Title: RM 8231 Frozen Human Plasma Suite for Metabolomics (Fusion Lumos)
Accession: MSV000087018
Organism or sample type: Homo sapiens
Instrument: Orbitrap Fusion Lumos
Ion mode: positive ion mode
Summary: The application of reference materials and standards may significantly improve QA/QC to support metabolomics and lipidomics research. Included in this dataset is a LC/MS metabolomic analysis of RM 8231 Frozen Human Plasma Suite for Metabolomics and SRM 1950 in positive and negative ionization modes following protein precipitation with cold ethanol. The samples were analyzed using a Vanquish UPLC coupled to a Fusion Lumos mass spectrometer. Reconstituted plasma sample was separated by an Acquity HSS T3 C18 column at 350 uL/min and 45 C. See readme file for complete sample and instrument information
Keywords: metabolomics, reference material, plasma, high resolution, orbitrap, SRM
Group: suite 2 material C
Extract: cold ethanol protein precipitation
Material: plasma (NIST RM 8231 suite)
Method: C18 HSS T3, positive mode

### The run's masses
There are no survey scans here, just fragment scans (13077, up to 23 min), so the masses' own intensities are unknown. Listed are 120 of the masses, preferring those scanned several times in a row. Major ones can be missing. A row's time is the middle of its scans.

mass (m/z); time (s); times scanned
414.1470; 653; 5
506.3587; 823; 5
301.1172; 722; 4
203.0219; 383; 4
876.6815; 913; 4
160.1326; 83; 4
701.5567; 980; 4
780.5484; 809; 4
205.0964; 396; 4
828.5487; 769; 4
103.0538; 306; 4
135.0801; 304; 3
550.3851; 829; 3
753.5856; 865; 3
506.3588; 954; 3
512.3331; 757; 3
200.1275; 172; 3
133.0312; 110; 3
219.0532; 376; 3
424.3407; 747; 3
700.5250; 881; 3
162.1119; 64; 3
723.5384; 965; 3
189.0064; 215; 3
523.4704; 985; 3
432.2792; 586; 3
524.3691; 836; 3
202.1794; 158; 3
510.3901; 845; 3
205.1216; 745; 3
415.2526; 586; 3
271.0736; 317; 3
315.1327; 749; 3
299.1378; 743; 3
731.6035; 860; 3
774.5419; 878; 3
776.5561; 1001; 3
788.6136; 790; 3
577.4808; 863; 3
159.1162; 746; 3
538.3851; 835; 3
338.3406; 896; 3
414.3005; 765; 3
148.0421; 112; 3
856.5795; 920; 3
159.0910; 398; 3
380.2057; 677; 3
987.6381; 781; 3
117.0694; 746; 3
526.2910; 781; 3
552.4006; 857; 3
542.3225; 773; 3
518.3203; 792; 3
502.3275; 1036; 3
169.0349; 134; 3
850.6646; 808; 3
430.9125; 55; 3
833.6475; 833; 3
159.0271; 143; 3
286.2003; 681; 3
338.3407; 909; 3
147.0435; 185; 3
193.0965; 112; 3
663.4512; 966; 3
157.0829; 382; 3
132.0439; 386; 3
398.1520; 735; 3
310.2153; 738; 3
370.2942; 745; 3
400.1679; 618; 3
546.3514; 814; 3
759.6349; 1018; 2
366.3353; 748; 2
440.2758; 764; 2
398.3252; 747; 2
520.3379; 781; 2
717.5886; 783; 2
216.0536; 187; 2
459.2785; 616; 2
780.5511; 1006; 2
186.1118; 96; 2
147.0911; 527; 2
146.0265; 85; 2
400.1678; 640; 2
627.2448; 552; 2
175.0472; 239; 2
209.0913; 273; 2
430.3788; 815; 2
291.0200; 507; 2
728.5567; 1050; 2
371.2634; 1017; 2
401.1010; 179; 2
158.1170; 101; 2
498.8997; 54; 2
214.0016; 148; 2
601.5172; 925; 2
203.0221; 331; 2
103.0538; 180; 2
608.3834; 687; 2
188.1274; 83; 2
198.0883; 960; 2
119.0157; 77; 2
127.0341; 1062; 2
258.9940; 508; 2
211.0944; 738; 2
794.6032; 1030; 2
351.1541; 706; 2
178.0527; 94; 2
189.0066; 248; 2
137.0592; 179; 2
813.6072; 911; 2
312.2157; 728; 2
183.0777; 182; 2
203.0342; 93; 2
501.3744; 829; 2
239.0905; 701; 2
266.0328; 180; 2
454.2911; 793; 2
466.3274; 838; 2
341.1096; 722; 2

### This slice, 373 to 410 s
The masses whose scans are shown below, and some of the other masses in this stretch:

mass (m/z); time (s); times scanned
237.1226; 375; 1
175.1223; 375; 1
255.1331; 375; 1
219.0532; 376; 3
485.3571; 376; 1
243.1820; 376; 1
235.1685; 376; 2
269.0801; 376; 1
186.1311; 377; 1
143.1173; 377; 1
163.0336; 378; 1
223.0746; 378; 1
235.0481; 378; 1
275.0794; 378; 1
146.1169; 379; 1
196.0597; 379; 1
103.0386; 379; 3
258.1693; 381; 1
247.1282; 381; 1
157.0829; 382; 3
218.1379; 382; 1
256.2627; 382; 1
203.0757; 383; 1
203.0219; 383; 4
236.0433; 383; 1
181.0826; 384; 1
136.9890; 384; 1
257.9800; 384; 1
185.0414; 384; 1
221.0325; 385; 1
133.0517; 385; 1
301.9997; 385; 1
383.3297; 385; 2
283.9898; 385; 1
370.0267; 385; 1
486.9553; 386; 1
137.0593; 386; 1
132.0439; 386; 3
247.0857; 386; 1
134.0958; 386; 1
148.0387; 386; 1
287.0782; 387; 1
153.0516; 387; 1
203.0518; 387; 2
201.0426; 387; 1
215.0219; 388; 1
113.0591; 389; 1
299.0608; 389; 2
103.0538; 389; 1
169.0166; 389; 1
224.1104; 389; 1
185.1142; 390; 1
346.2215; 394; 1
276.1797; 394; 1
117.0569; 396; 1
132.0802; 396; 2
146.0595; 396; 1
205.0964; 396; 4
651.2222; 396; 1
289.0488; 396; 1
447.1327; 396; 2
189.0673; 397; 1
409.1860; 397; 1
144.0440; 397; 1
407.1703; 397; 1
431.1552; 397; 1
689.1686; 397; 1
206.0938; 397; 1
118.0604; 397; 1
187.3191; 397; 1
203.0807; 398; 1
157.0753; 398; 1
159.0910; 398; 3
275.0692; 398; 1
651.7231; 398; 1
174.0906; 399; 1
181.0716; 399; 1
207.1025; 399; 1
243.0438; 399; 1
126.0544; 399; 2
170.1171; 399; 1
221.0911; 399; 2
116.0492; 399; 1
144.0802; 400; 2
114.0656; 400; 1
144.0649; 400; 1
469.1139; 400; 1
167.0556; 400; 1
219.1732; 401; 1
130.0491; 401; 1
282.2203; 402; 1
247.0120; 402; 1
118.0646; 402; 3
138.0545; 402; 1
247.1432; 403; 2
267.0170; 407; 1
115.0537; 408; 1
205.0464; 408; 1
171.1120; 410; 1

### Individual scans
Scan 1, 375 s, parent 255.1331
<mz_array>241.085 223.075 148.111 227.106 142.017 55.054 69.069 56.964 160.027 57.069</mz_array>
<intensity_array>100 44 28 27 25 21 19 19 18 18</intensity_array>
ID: Ion formula probably C12H19N2O4+. This ion alone may not settle the call. Some main peaks are unassigned, so the spectrum may be mixed.

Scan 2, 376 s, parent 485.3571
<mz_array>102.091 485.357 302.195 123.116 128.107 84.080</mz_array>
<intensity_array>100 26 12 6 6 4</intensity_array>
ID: Likely CC1(C)CC(OC(=O)CCC(=O)OC2CC(C)(C)N(CCO)C(C)(C)C2)CC(C)(C)N1CCO (C26H48N2O6, [M+H]+). Class: Piperidines.
Candidates for C26H48N2O6 [M+H]+, with the chance of each: CC1(C)CC(OC(=O)CCC(=O)OC2CC(C)(C)N(CCO)C(C)(C)C2)CC(C)(C)N1CCO, p=0.72 | CCON1C(C)(C)CC(OC(=O)CCC(=O)OC2CC(C)(C)N(OCC)C(C)(C)C2)CC1(C)C, p=0.04 | not listed, p=0.24
Fragment ions: 102.091 C5H12NO+ | 123.116 C9H15+ | 128.107 C7H14NO+ | 302.195 C15H28NO5+ | 485.357 precursor

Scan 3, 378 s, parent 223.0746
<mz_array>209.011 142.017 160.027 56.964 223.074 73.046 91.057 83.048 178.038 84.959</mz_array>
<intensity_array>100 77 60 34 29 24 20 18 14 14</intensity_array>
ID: Ion formula probably C15H11O2+. This spectrum alone may not be enough to confirm it. Some main peaks are unassigned, so the spectrum may be mixed.

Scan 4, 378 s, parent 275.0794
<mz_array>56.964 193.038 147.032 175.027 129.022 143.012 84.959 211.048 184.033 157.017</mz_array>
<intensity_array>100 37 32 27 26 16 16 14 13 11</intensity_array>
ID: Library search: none. No confident formula. Mass differences fit C6H10O4 to 129.022.

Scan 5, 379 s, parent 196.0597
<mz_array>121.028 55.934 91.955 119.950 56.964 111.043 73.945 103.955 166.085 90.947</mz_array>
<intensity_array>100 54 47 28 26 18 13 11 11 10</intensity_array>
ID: The ion is C9H10NO4+. Some main peaks are unassigned, so the spectrum may be mixed.

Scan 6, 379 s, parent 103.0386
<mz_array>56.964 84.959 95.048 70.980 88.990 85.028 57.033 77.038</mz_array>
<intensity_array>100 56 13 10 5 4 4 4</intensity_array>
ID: Ion formula probably C4H7O3+. This spectrum alone may not be enough to confirm it. Some main peaks are unassigned, so the spectrum may be mixed.

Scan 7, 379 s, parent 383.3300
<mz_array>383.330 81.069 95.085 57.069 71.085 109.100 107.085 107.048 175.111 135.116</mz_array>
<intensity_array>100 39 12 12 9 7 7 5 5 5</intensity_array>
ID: Tentatively 3,5-cholestadien-7-one, CC(C)CCCC(C)C1CCC2C3C(=O)C=C4C=CCCC4(C)C3CCC12C or a related isomer (C27H42O, [M+H]+). Class: Steroids and steroid derivatives.
Candidates for C27H42O [M+H]+, with the chance of each: 3,5-cholestadien-7-one, CC(C)CCCC(C)C1CCC2C3C(=O)C=C4C=CCCC4(C)C3CCC12C, p=0.41 | CC(C)CCCC(C)C1CCC2C3=CC=C4CC(=O)CCC4(C)C3CCC21C, p=0.20 | CC(C)CCCC(C)C1CCC2C3=CC(=O)C4CC=CCC4(C)C3CCC21C, p=0.06 | not listed, p=0.33
Fragment ions: 57.069 C4H9+ | 71.085 C5H11+ | 81.069 C6H9+ | 95.085 C7H11+ | 107.048 C7H7O+ | 107.085 C8H11+ | 109.100 C8H13+ | 135.116 C10H15+ | 175.111 C12H15O+ | 383.330 precursor

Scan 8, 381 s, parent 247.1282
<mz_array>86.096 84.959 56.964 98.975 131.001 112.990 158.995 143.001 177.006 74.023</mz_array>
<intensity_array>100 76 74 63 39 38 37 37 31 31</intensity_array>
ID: Ion C10H19N2O5+, likely [M+H]+ of C10H18N2O5; structure open. Some main peaks are unassigned, so the spectrum may be mixed.

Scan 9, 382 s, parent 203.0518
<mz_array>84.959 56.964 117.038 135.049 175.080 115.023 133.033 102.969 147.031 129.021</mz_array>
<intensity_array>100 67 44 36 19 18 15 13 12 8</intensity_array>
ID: Likely calcium adduct ion: CaC6H15N2OS+.

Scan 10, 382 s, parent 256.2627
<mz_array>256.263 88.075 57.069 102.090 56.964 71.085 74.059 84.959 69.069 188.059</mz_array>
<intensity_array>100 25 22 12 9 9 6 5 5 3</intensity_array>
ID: [M+H]+ of C16H33NO; probably Palmitamide, CCCCCCCCCCCCCCCC(N)=O or a near isomer. Class: Fatty Acyls.
Fragment ions: 57.069 C4H9+ | 69.069 C5H9+ | 71.085 C5H11+ | 74.059 C3H8NO+ | 88.075 C4H10NO+ | 102.090 C5H12NO+ | 256.263 precursor

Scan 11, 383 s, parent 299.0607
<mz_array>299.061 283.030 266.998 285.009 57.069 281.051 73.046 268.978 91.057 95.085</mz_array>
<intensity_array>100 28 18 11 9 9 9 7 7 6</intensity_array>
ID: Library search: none. No confident formula. Fragments with one fitting formula: 95.085 C7H11+, 57.069 C4H9+.

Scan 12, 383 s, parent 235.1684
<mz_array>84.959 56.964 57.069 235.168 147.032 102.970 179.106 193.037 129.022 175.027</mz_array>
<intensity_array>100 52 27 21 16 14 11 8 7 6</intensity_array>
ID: The ion is C15H23O2+. This scan alone may not settle the call. Some main peaks are unassigned, so the spectrum may be mixed.

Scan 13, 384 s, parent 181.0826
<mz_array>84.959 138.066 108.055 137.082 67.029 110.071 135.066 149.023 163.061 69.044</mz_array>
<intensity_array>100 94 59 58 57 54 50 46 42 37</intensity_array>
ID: Ion formula probably C8H14NaO3+. This spectrum alone may not be enough to confirm it.

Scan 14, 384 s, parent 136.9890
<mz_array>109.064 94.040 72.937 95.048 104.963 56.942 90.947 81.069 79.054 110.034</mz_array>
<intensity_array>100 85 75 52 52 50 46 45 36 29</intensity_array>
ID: Likely iron adduct ion: FeC2H9O3+. This scan alone may not settle the call.

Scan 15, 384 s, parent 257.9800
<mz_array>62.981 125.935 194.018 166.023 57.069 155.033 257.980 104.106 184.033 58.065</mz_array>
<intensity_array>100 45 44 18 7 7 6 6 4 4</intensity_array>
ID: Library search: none. No confident formula. Fragments with one fitting formula: 166.023 C6H4N3O3+, 57.069 C4H9+.

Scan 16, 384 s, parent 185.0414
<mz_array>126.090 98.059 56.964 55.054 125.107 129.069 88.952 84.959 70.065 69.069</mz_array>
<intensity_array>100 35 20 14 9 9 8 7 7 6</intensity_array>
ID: Ion formula probably C6H10NaO5+. This spectrum alone may not be enough to confirm it. Some main peaks are unassigned, so the spectrum may be mixed.

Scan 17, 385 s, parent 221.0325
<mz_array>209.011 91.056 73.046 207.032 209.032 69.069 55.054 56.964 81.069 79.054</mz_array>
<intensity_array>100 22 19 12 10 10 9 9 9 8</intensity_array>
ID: Likely calcium adduct ion: CaC6H13O6+. This scan alone may not settle the call.

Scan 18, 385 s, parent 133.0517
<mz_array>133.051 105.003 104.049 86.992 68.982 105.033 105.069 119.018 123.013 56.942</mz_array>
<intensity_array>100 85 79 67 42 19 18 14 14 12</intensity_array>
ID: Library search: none. No confident formula. Fragments with one fitting formula: 104.049 C7H6N+.

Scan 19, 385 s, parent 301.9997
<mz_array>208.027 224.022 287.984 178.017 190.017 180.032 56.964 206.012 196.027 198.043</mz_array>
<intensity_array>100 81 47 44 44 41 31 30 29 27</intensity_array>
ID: Likely calcium adduct ion: CaC9H12NO6S+.

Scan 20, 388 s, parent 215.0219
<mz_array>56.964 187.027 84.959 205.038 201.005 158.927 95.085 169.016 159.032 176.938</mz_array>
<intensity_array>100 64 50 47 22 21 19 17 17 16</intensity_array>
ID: Likely calcium adduct ion: CaC7H11O5+.

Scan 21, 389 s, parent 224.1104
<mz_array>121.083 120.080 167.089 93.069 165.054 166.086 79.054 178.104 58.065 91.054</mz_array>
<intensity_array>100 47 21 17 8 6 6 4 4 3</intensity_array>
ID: The ion is C11H15N2O3+. The selected precursor is its M+1 isotope peak.

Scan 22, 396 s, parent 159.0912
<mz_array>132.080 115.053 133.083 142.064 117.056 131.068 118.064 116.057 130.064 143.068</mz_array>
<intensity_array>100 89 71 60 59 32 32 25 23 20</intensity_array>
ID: The ion is C10H11N2+. Class: Indoles and derivatives.
Fragment ions: 115.053 C9H7+ (CH4N2 lost) | 117.056 C8H7N+• | 118.064 C8H8N+ (C2H3N lost) | 130.064 C9H8N+ (CH3N lost) | 132.080 C9H10N+ (HCN lost) | 142.064 C10H8N+ (NH3 lost)

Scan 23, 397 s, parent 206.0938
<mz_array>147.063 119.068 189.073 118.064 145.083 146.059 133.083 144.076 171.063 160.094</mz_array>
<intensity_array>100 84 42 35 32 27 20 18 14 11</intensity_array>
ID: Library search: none. No confident formula. Fragments with one fitting formula: 144.076 C5H10N3O2+, 118.064 C8H8N+.

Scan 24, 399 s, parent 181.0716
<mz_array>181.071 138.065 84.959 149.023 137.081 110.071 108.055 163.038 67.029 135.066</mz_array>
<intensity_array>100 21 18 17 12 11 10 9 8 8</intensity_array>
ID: C7H8N4O2, seen as [M+H]+. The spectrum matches Theobromine, c1(=O)[nH]c(=O)c2c(ncn2C)n1C (MSI level 2). Class: Imidazopyrimidines.
Fragment ions: 67.029 C3H3N2+ | 108.055 C5H6N3+ (C2H3NO2 lost) | 110.071 C5H8N3+ (C2HNO2 lost) | 135.066 C6H7N4+ (CH2O2 lost) | 137.081 C6H9N4+ (CO2 lost) | 138.065 C6H8N3O+ (HNCO lost) | 181.071 precursor

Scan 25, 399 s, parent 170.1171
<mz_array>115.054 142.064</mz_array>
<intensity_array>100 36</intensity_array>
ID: Ion formula probably C9H16NO2+. Some main peaks are unassigned, so the spectrum may be mixed.

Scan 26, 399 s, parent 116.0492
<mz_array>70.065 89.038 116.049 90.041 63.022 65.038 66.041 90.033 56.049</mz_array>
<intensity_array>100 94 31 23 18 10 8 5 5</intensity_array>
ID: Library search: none. No confident formula. Mass differences fit HCN to 89.038. Fragments with one fitting formula: 90.033 C6H4N+, 89.038 C7H5+, 63.022 C5H3+.

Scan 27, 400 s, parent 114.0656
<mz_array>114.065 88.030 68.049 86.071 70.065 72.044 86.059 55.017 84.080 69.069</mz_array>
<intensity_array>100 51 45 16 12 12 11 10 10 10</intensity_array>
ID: Ion formula probably C4H8N3O+.

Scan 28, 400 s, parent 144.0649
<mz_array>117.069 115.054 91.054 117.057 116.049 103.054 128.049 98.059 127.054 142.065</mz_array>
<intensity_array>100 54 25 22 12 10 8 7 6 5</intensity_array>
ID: The ion is C6H10NO3+. This scan alone may not settle the call.

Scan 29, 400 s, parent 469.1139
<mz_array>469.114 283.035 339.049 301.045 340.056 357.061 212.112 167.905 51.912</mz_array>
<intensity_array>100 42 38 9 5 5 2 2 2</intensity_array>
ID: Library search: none. Ranked ion formulas (unconfirmed): C28H18N2NaO4+, score 0.10.

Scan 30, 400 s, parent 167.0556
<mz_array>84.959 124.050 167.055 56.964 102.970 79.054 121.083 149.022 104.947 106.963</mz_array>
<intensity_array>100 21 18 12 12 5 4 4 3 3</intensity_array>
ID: Ion formula probably C6H7N4O2+. This spectrum alone may not be enough to confirm it. Some main peaks are unassigned, so the spectrum may be mixed.

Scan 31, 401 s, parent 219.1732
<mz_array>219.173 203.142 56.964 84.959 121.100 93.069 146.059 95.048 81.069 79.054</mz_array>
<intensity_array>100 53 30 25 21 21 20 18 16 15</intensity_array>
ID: The ion is C15H23O+.
Candidates for C15H24O2 [M+H-H2O]+, with the chance of each: 3,5-Di-tert-butyl-4-hydroxybenzyl alcohol, CC(C)(C)c1cc(CO)cc(C(C)(C)C)c1O, p=0.28 | not listed, p=0.72
Fragment ions: 79.054 C6H7+ | 81.069 C6H9+ | 93.069 C7H9+ | 95.048 C6H7O+ | 121.100 C9H13+ (C6H10O lost) | 203.142 C14H19O+ (CH4 lost) | 219.173 precursor

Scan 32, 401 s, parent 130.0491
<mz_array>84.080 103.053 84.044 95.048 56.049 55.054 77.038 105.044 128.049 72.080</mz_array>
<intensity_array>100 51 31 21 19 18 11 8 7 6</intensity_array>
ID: The ion is C5H8NO3+.

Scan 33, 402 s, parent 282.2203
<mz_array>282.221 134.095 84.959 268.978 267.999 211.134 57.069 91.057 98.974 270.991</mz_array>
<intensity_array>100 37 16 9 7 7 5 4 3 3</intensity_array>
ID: The ion is C20H28N+. Class: Benzene and substituted derivatives.
Candidates for C20H27N [M+H]+, with the chance of each: N-phenyl-4-(2,4,4-trimethylpentan-2-yl)aniline, CC(C)(C)CC(C)(C)c1ccc(Nc2ccccc2)cc1, p=0.15 | DBDPA, CC(C)(C)c1ccc(Nc2ccc(C(C)(C)C)cc2)cc1, p=0.04 | not listed, p=0.81
Fragment ions: 57.069 C4H9+ | 134.095 C9H12N+ | 211.134 C15H17N+• | 282.221 precursor

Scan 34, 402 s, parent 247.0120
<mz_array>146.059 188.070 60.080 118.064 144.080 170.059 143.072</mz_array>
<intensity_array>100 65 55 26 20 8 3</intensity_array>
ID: Likely calcium adduct ion: CaC8H10NO4Na+.

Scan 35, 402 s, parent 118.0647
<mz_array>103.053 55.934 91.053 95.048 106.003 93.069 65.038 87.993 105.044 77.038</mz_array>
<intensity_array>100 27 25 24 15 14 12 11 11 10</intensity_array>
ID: The ion is C8H8N+. This scan alone may not settle the call.

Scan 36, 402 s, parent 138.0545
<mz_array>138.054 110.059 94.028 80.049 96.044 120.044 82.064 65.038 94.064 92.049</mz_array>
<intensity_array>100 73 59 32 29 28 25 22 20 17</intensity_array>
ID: The ion is C7H8NO2+.
Fragment ions: 65.038 C5H5+ (C2H3NO2 lost) | 80.049 C5H6N+ (C2H2O2 lost) | 82.064 C5H8N+ (C2O2 lost) | 92.049 C6H6N+ (CH2O2 lost) | 94.028 C5H4NO+ (C2H4O lost) | 94.064 C6H8N+ (CO2 lost) | 96.044 C5H6NO+ (C2H2O lost) | 110.059 C6H8NO+ (CO lost) | 120.044 C7H6NO+ (H2O lost) | 138.054 precursor

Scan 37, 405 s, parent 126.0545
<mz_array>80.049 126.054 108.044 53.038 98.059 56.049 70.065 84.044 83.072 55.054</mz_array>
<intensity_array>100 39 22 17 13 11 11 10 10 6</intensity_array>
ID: The ion is C6H8NO2+.
Fragment ions: 53.038 C4H5+ (C2H3NO2 lost) | 55.054 C4H7+ (C2HNO2 lost) | 56.049 C3H6N+ (C3H2O2 lost) | 70.065 C4H8N+ (C2O2 lost) | 80.049 C5H6N+ (CH2O2 lost) | 84.044 C4H6NO+ (C2H2O lost) | 98.059 C5H8NO+ (CO lost) | 108.044 C6H6NO+ (H2O lost) | 126.054 precursor

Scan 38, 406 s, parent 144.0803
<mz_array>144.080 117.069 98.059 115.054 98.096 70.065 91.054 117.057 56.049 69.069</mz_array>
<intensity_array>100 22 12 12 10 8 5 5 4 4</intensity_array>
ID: The ion is C10H10N+. Possibly formed in the source.
Fragment ions: 56.049 C3H6N+ (C7H4 lost) | 91.054 C7H7+ (C3H3N lost) | 115.054 C9H7+ (CH3N lost) | 117.057 C8H7N+• | 117.069 C9H9+ (HCN lost) | 144.080 precursor

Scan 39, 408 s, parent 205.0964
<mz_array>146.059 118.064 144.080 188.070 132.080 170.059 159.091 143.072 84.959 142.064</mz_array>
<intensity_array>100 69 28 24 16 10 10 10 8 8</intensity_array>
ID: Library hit: Tryptophan; C11H12N2O2; [M+H]+; NC(Cc1c[nH]c2ccccc12)C(=O)O. Class: Indoles and derivatives.
Fragment ions: 118.064 C8H8N+ (C3H5NO2 lost) | 132.080 C9H10N+ (C2H3NO2 lost) | 142.064 C10H8N+ (CH5NO2 lost) | 144.080 C10H10N+ (CH3NO2 lost) | 146.059 C9H8NO+ (C2H5NO lost) | 159.091 C10H11N2+ tryptophan immonium | 170.059 C11H8NO+ (H2O + NH3 lost) | 188.070 C11H10NO2+ (NH3 lost)

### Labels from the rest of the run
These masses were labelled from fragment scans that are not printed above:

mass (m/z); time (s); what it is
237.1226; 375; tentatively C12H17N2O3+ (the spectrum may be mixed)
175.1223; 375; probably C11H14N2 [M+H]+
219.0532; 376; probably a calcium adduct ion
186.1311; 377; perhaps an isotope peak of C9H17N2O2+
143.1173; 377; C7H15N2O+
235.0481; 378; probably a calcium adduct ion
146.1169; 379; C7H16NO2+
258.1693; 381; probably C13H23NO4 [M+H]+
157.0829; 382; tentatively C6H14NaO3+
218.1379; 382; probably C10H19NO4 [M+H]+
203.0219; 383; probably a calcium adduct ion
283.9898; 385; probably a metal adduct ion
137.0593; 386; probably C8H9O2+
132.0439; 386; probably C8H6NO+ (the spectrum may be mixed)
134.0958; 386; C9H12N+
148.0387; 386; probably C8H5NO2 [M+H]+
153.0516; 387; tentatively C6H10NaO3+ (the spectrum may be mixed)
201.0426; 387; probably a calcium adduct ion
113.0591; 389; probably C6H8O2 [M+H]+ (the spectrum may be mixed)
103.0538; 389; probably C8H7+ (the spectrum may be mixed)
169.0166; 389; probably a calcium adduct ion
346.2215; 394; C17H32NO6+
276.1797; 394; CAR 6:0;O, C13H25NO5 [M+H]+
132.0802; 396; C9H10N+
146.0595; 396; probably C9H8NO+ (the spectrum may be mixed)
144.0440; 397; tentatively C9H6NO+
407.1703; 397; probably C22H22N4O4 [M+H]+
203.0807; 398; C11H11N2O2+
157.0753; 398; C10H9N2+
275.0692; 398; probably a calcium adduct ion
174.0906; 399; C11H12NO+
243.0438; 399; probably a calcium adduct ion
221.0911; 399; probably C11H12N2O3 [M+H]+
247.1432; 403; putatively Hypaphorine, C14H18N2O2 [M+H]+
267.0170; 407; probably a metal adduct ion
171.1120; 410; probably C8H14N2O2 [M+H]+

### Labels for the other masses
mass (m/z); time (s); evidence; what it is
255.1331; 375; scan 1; tentatively C12H19N2O4+ (the spectrum may be mixed)
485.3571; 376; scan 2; likely CC1(C)CC(OC(=O)CCC(=O)OC2CC(C)(C)N(CCO)C(C)(C)C2)CC(C)(C)N1CCO, C26H48N2O6 [M+H]+, usually a lab contaminant
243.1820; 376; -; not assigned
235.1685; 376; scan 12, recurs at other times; probably C15H23O2+ (the spectrum may be mixed) (perhaps background, or a peak's tail)
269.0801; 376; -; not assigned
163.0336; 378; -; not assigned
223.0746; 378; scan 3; tentatively C15H11O2+ (the spectrum may be mixed)
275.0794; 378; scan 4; not assigned
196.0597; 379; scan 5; probably C9H10NO4+ (the spectrum may be mixed)
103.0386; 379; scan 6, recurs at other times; tentatively C4H7O3+ (the spectrum may be mixed) (perhaps background, or a peak's tail)
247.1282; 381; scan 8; probably C10H18N2O5 [M+H]+ (the spectrum may be mixed)
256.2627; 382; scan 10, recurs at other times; likely Palmitamide or an isomer, C16H33NO [M+H]+, usually a lab contaminant (perhaps background, or a peak's tail)
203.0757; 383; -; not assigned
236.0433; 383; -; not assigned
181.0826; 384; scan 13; tentatively C8H14NaO3+
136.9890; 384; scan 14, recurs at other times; probably an iron adduct ion (perhaps background, or a peak's tail)
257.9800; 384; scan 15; not assigned
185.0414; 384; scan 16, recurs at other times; tentatively C6H10NaO5+ (the spectrum may be mixed) (perhaps background, or a peak's tail)
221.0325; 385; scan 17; probably a calcium adduct ion
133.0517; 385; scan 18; not assigned
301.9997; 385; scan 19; probably a calcium adduct ion
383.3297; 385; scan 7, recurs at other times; tentatively 3,5-cholestadien-7-one or an isomer, C27H42O [M+H]+ (perhaps background, or a peak's tail)
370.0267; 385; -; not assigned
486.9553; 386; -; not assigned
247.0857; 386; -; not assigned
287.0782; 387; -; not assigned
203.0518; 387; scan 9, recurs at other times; probably a calcium adduct ion (perhaps background, or a peak's tail)
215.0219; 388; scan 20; probably a calcium adduct ion
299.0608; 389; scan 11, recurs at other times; not assigned (perhaps background, or a peak's tail)
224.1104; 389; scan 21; perhaps an isotope peak of C11H15N2O3+
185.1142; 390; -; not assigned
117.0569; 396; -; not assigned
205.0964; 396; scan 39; putatively Tryptophan, C11H12N2O2 [M+H]+
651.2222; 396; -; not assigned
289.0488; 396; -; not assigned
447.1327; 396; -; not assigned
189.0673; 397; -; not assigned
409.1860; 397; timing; probably [2M+H]+ of the molecule that gives 205.0964 (putatively Tryptophan)
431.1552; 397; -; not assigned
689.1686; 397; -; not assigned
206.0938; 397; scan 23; not assigned
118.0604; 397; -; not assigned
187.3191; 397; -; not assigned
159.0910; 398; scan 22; C10H11N2+
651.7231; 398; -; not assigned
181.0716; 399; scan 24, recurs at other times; putatively Theobromine, C7H8N4O2 [M+H]+ (perhaps background, or a peak's tail)
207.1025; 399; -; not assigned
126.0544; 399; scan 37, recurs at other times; C6H8NO2+ (perhaps background, or a peak's tail)
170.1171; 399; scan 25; tentatively C9H16NO2+ (the spectrum may be mixed)
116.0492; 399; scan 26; not assigned
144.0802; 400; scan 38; C10H10N+
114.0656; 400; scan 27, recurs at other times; tentatively C4H8N3O+ (perhaps background, or a peak's tail)
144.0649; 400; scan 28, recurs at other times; probably C6H10NO3+ (perhaps background, or a peak's tail)
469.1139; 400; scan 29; not assigned
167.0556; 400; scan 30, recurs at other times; tentatively C6H7N4O2+ (the spectrum may be mixed) (perhaps background, or a peak's tail)
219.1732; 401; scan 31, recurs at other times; C15H23O+ (perhaps background, or a peak's tail)
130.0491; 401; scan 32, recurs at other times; probably C5H8NO3+ (perhaps background, or a peak's tail)
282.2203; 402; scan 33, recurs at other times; C20H28N+ (perhaps background, or a peak's tail)
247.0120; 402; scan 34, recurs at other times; probably a calcium adduct ion (perhaps background, or a peak's tail)
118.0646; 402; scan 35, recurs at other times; probably C8H8N+ (perhaps background, or a peak's tail)
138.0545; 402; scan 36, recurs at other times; C7H8NO2+ (perhaps background, or a peak's tail)
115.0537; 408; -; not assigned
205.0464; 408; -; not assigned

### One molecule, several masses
- At 396 s, 2 masses probably come from one molecule, putatively Tryptophan (C11H12N2O2): 205.0964 [M+H]+ and 409.1860 [2M+H]+.